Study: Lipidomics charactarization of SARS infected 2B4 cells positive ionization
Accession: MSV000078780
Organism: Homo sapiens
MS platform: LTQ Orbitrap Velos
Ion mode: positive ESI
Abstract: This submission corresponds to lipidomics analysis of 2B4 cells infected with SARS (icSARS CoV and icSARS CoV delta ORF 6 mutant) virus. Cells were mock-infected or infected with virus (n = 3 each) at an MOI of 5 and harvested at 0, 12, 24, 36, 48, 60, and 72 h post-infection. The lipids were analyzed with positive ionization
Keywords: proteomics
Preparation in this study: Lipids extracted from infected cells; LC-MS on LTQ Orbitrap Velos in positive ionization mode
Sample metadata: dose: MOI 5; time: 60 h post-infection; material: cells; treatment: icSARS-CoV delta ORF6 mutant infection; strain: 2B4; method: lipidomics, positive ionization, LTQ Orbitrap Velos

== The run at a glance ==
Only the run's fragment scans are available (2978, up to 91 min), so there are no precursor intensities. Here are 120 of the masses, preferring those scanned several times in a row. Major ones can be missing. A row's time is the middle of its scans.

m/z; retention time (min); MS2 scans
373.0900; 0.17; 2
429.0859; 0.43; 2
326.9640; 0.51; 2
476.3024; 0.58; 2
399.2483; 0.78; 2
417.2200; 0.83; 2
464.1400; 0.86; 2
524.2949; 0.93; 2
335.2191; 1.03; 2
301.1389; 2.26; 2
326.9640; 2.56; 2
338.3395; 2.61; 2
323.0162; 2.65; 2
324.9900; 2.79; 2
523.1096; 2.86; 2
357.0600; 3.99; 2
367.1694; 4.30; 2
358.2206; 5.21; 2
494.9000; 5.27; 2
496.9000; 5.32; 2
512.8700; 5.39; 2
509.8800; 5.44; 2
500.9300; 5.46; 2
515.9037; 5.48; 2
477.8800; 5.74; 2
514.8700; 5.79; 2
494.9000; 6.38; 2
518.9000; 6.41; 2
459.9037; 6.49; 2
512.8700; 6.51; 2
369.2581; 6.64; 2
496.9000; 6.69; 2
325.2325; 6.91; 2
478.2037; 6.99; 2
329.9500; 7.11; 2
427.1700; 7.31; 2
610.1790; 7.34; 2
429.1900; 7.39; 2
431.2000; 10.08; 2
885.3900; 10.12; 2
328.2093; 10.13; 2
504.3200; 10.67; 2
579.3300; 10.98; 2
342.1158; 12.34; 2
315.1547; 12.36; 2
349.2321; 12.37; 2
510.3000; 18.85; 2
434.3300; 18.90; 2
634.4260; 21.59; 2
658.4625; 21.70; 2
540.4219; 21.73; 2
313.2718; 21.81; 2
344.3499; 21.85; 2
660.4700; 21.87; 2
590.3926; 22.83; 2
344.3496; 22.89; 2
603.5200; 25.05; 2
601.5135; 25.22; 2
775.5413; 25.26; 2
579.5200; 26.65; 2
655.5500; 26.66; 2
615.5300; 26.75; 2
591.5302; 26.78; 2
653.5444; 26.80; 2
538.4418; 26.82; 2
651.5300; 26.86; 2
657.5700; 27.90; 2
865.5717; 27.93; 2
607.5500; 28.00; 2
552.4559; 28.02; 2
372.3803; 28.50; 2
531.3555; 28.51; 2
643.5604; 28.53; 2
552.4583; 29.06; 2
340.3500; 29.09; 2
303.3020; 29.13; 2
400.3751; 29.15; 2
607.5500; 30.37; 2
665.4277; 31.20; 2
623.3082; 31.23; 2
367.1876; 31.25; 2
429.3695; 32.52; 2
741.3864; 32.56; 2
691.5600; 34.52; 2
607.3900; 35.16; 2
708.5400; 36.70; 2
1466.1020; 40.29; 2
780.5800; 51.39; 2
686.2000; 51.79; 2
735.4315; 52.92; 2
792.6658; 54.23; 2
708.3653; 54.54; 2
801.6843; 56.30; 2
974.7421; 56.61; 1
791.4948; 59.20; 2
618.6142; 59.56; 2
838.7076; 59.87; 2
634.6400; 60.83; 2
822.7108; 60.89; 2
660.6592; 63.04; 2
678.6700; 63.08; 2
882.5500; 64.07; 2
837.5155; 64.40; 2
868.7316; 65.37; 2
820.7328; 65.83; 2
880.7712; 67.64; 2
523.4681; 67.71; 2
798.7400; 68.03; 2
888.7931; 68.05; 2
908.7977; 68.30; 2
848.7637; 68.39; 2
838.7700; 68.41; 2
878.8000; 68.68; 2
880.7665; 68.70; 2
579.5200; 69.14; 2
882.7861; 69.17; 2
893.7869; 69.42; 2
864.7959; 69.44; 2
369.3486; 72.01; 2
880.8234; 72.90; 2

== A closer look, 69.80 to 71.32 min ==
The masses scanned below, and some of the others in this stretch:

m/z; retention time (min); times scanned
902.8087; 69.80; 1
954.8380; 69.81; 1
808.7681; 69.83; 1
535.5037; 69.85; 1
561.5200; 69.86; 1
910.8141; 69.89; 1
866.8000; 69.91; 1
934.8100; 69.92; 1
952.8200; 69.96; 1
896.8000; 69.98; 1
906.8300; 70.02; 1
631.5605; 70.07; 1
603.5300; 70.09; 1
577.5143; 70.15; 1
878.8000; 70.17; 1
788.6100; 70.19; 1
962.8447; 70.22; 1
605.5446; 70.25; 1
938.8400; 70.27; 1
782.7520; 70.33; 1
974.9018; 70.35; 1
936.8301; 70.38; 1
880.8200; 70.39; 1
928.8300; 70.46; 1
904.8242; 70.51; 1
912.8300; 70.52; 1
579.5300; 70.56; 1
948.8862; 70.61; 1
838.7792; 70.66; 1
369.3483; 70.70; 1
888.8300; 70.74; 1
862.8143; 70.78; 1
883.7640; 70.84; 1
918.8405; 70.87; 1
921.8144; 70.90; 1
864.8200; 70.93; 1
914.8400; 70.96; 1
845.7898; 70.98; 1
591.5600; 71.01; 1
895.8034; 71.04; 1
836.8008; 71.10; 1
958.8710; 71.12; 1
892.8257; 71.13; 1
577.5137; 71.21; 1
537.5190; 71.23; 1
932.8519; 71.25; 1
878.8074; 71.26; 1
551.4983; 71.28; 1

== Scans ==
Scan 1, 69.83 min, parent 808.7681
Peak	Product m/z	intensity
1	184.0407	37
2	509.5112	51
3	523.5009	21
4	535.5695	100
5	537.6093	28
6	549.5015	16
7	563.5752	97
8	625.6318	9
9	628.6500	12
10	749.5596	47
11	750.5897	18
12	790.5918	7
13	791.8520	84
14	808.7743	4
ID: Ion formula probably C51H102NO5+. A better scan would help confirm this.

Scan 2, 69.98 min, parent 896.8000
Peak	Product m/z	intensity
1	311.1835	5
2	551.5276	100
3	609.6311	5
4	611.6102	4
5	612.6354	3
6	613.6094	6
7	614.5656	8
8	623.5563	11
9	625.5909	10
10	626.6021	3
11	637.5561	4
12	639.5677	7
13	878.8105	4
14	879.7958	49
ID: Ion formula probably C58H106NO5+.

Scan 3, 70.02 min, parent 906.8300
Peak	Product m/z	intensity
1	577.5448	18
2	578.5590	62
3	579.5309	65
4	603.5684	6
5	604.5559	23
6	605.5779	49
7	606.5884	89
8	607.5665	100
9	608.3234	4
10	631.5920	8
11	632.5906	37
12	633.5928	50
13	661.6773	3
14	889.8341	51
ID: Ion formula probably C57H110NO6+. What was isolated is the M+2 isotope of that ion.

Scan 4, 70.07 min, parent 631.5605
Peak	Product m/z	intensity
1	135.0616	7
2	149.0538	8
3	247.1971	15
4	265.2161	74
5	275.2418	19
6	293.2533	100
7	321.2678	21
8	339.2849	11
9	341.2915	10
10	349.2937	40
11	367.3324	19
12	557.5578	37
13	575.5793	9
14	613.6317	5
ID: Composition C41H75O4+; not identified further. A better scan would help confirm this.

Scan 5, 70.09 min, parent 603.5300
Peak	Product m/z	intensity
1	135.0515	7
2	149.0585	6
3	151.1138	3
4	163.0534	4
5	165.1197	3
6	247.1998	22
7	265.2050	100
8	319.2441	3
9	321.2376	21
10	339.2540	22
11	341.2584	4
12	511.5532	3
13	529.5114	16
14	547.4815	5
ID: Ion formula probably C39H71O4+. A better scan would help confirm this. Some main peaks are unassigned, so the spectrum may be mixed.

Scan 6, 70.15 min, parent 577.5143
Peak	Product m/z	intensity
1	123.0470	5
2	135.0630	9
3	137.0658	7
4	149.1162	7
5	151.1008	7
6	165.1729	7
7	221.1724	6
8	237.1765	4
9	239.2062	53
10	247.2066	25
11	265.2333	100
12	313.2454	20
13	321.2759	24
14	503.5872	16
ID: Composition C37H69O4+; not identified further. A better scan would help confirm this.

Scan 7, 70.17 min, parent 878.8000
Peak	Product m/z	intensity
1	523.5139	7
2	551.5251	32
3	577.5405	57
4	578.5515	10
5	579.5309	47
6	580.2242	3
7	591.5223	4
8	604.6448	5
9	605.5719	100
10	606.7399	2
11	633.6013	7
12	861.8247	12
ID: Ion formula probably C55H106NO6+. What was isolated is the M+2 isotope of that ion. (p = 0.50)

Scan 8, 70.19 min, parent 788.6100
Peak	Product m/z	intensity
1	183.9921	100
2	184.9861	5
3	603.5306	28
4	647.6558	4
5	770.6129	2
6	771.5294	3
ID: Ion formula probably C44H87NO8P+. A better scan would help confirm this.

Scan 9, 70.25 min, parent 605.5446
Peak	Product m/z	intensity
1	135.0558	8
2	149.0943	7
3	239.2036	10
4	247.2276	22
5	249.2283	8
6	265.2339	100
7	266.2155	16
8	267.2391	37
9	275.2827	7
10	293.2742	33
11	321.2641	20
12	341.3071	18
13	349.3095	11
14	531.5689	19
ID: Ion formula probably C39H73O4+. A better scan would help confirm this.

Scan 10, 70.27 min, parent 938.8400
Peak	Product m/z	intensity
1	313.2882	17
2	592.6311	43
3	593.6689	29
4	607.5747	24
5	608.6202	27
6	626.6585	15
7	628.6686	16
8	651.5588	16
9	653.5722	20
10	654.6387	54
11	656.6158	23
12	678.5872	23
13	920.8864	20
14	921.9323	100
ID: Ion formula probably C61H110NO5+. What was isolated is the M+2 isotope of that ion.

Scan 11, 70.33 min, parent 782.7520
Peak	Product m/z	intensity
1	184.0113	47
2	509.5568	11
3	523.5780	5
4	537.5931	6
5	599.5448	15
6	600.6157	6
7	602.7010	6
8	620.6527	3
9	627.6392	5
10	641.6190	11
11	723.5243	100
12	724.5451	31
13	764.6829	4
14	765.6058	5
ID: Ion formula probably C49H100NO5+. A better scan would help confirm this. Some main peaks are unassigned, so the spectrum may be mixed.

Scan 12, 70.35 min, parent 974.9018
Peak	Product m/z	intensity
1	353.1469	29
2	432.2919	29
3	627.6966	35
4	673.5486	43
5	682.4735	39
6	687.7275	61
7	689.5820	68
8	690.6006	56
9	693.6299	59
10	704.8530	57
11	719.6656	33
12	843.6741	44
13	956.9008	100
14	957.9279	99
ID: Ion formula probably C62H120NO6+.

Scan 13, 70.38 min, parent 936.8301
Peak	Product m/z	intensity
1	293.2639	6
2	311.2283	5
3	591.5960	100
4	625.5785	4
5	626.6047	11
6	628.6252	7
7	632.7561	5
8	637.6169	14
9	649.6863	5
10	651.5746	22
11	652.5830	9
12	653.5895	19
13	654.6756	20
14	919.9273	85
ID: Ion formula probably C61H110NO5+. A better scan would help confirm this.

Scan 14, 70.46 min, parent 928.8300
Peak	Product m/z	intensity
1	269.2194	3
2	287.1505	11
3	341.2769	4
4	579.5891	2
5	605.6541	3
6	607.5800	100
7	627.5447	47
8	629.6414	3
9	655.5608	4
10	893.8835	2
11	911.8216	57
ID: Ion formula probably C59H110NO6+. A better scan would help confirm this.

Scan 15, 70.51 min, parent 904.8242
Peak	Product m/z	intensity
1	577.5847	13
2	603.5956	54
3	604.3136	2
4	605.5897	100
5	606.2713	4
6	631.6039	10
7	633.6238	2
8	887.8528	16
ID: Composition C57H110NO6+; not identified further. A better scan would help confirm this.

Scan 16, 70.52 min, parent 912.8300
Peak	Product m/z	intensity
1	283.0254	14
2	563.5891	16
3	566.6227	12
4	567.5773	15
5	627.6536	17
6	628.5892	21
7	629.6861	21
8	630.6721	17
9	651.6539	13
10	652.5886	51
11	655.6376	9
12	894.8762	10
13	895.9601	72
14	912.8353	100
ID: Ion formula probably C59H110NO5+. A better scan would help confirm this.

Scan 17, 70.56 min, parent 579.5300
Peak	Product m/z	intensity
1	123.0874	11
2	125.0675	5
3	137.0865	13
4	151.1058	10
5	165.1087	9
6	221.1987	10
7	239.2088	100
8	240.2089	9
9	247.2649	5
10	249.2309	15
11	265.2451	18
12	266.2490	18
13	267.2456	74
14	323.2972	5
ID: Composition C37H71O4+; not identified further. A better scan would help confirm this.

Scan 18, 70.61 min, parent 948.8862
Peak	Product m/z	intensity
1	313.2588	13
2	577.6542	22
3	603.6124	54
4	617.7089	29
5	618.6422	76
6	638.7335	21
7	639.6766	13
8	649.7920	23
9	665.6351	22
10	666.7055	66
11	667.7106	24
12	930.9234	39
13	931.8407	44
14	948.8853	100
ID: Ion formula probably C60H118NO6+.

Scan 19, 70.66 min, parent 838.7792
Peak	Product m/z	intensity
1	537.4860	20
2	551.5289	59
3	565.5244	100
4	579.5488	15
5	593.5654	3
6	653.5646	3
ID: Composition C52H104NO6+; not identified further.

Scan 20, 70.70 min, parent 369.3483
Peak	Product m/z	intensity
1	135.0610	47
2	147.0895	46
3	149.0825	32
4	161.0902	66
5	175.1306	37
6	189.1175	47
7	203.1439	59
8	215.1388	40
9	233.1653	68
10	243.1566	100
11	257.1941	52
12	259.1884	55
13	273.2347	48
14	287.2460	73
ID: Composition C27H45+; not identified further. A better scan would help confirm this. Some main peaks are unassigned, so the spectrum may be mixed.

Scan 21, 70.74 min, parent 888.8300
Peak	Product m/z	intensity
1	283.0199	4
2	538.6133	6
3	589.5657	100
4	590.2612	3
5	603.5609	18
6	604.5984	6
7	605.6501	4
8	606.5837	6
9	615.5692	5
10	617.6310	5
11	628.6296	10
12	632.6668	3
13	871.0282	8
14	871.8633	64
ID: Ion formula probably C57H110NO5+. A better scan would help confirm this.

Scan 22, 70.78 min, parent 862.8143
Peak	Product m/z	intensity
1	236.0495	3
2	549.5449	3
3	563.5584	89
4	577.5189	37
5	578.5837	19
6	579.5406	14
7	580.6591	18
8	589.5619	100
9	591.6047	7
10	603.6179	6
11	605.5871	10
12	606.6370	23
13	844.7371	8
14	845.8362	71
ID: Ion formula probably C55H108NO5+. A better scan would help confirm this.

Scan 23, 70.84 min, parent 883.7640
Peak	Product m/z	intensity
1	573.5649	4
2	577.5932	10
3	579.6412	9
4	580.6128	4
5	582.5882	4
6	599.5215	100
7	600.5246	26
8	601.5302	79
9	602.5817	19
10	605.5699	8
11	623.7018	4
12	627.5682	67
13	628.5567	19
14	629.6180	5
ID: C55H104NaO6+; most likely C55H104O6 as [M+Na]+. No structure assigned. A better scan would help confirm this. (p = 0.75).
Fragment ions: 627.5682 C42H75O3+ | 599.5215 C36H71O6+ | 579.6412 C40H83O+

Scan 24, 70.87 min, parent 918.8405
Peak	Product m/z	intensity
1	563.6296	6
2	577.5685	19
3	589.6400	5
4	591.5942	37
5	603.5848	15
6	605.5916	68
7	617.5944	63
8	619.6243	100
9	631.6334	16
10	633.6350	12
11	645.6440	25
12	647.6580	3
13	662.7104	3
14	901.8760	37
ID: Ion formula probably C58H112NO6+.

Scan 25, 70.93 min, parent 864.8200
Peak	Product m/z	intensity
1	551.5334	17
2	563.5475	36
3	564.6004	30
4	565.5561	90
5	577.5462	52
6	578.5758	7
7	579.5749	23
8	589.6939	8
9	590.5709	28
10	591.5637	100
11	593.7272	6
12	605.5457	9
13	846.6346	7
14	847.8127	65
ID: Ion formula probably C55H108NO5+. What was isolated is the M+2 isotope of that ion.

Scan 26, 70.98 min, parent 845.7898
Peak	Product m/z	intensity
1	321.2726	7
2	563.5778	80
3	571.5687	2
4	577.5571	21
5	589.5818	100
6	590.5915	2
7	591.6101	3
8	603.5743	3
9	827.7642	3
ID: Ion formula probably C55H105O5+. A better scan would help confirm this.

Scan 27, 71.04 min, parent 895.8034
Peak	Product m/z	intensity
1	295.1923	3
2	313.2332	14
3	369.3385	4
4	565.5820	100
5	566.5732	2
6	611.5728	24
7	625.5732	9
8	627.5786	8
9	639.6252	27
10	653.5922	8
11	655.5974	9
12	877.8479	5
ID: Composition C59H107O5+; not identified further. A better scan would help confirm this.

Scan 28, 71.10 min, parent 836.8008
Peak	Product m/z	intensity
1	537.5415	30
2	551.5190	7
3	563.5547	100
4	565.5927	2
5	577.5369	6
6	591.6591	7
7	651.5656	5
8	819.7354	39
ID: Ion formula probably C53H106NO5+. Some main peaks are unassigned, so the spectrum may be mixed.

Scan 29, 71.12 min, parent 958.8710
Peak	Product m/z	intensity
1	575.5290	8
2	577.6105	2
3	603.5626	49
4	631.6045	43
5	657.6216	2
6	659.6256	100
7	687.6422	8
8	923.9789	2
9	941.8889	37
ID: Composition C61H116NO6+; not identified further. A better scan would help confirm this.

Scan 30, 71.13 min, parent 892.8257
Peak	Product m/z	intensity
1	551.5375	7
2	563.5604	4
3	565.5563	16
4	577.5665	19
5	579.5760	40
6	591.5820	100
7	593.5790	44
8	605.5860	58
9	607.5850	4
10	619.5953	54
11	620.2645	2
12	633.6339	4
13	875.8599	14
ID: Composition C56H110NO6+; not identified further. A better scan would help confirm this.

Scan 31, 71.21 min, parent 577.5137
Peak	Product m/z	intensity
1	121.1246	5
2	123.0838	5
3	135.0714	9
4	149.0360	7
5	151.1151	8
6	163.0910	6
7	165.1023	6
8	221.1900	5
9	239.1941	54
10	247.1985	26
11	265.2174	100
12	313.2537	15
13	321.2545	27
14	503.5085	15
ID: Ion formula probably C37H69O4+. A better scan would help confirm this.

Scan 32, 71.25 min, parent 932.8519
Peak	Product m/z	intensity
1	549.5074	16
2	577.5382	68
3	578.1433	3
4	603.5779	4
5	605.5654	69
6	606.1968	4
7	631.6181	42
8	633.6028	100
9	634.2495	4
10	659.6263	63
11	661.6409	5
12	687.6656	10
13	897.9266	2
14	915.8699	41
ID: Ion formula probably C59H114NO6+. (p = 0.71).
Fragment ions: 659.6263 C44H83O3+

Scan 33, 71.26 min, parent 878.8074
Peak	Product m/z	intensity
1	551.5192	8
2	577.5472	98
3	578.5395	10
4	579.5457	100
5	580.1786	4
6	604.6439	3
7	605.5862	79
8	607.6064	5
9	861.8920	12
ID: Ion formula probably C55H108NO6+. A better scan would help confirm this.

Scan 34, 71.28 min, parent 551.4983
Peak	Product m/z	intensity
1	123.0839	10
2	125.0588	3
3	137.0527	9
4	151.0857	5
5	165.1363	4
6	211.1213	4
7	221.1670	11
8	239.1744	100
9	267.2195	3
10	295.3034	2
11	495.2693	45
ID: Ion formula probably C35H67O4+. A better scan would help confirm this.

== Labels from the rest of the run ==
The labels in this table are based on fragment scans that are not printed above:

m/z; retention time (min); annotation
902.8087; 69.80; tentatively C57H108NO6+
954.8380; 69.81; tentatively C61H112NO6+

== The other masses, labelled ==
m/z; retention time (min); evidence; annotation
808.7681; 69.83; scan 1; tentatively C51H102NO5+
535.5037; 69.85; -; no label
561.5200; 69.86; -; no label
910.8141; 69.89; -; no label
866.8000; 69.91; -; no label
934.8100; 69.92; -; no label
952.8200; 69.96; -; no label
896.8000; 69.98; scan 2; tentatively C58H106NO5+
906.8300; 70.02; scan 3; perhaps an isotope peak of C57H110NO6+
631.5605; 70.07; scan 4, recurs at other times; probably C41H75O4+ (perhaps background, or a peak's tail)
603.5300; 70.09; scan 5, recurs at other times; tentatively C39H71O4+ (the spectrum may be mixed) (perhaps background, or a peak's tail)
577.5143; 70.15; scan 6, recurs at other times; probably C37H69O4+ (perhaps background, or a peak's tail)
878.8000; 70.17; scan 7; perhaps an isotope peak of C55H106NO6+
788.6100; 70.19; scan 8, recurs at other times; tentatively C44H87NO8P+ (perhaps background, or a peak's tail)
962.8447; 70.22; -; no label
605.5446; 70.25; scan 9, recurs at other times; tentatively C39H73O4+ (perhaps background, or a peak's tail)
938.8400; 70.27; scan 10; perhaps an isotope peak of C61H110NO5+
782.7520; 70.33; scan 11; tentatively C49H100NO5+ (the spectrum may be mixed)
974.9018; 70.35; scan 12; tentatively C62H120NO6+
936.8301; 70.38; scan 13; tentatively C61H110NO5+
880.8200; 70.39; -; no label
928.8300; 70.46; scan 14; tentatively C59H110NO6+
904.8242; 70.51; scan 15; probably C57H110NO6+
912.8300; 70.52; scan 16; tentatively C59H110NO5+
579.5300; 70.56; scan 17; probably C37H71O4+
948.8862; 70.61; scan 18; tentatively C60H118NO6+
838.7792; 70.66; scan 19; probably C52H104NO6+
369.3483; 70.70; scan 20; probably C27H45+ (the spectrum may be mixed)
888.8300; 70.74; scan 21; tentatively C57H110NO5+
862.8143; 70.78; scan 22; tentatively C55H108NO5+
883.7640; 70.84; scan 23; probably C55H104O6 [M+Na]+
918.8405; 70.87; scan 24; tentatively C58H112NO6+
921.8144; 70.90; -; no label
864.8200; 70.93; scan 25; perhaps an isotope peak of C55H108NO5+
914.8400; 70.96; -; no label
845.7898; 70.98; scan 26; tentatively C55H105O5+
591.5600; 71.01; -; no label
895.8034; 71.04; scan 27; probably C59H107O5+
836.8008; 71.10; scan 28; tentatively C53H106NO5+ (the spectrum may be mixed)
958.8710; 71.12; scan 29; probably C61H116NO6+
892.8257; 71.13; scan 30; probably C56H110NO6+
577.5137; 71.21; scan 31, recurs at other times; tentatively C37H69O4+ (perhaps background, or a peak's tail)
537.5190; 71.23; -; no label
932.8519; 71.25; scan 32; tentatively C59H114NO6+
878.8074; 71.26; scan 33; tentatively C55H108NO6+
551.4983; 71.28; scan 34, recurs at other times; tentatively C35H67O4+ (perhaps background, or a peak's tail)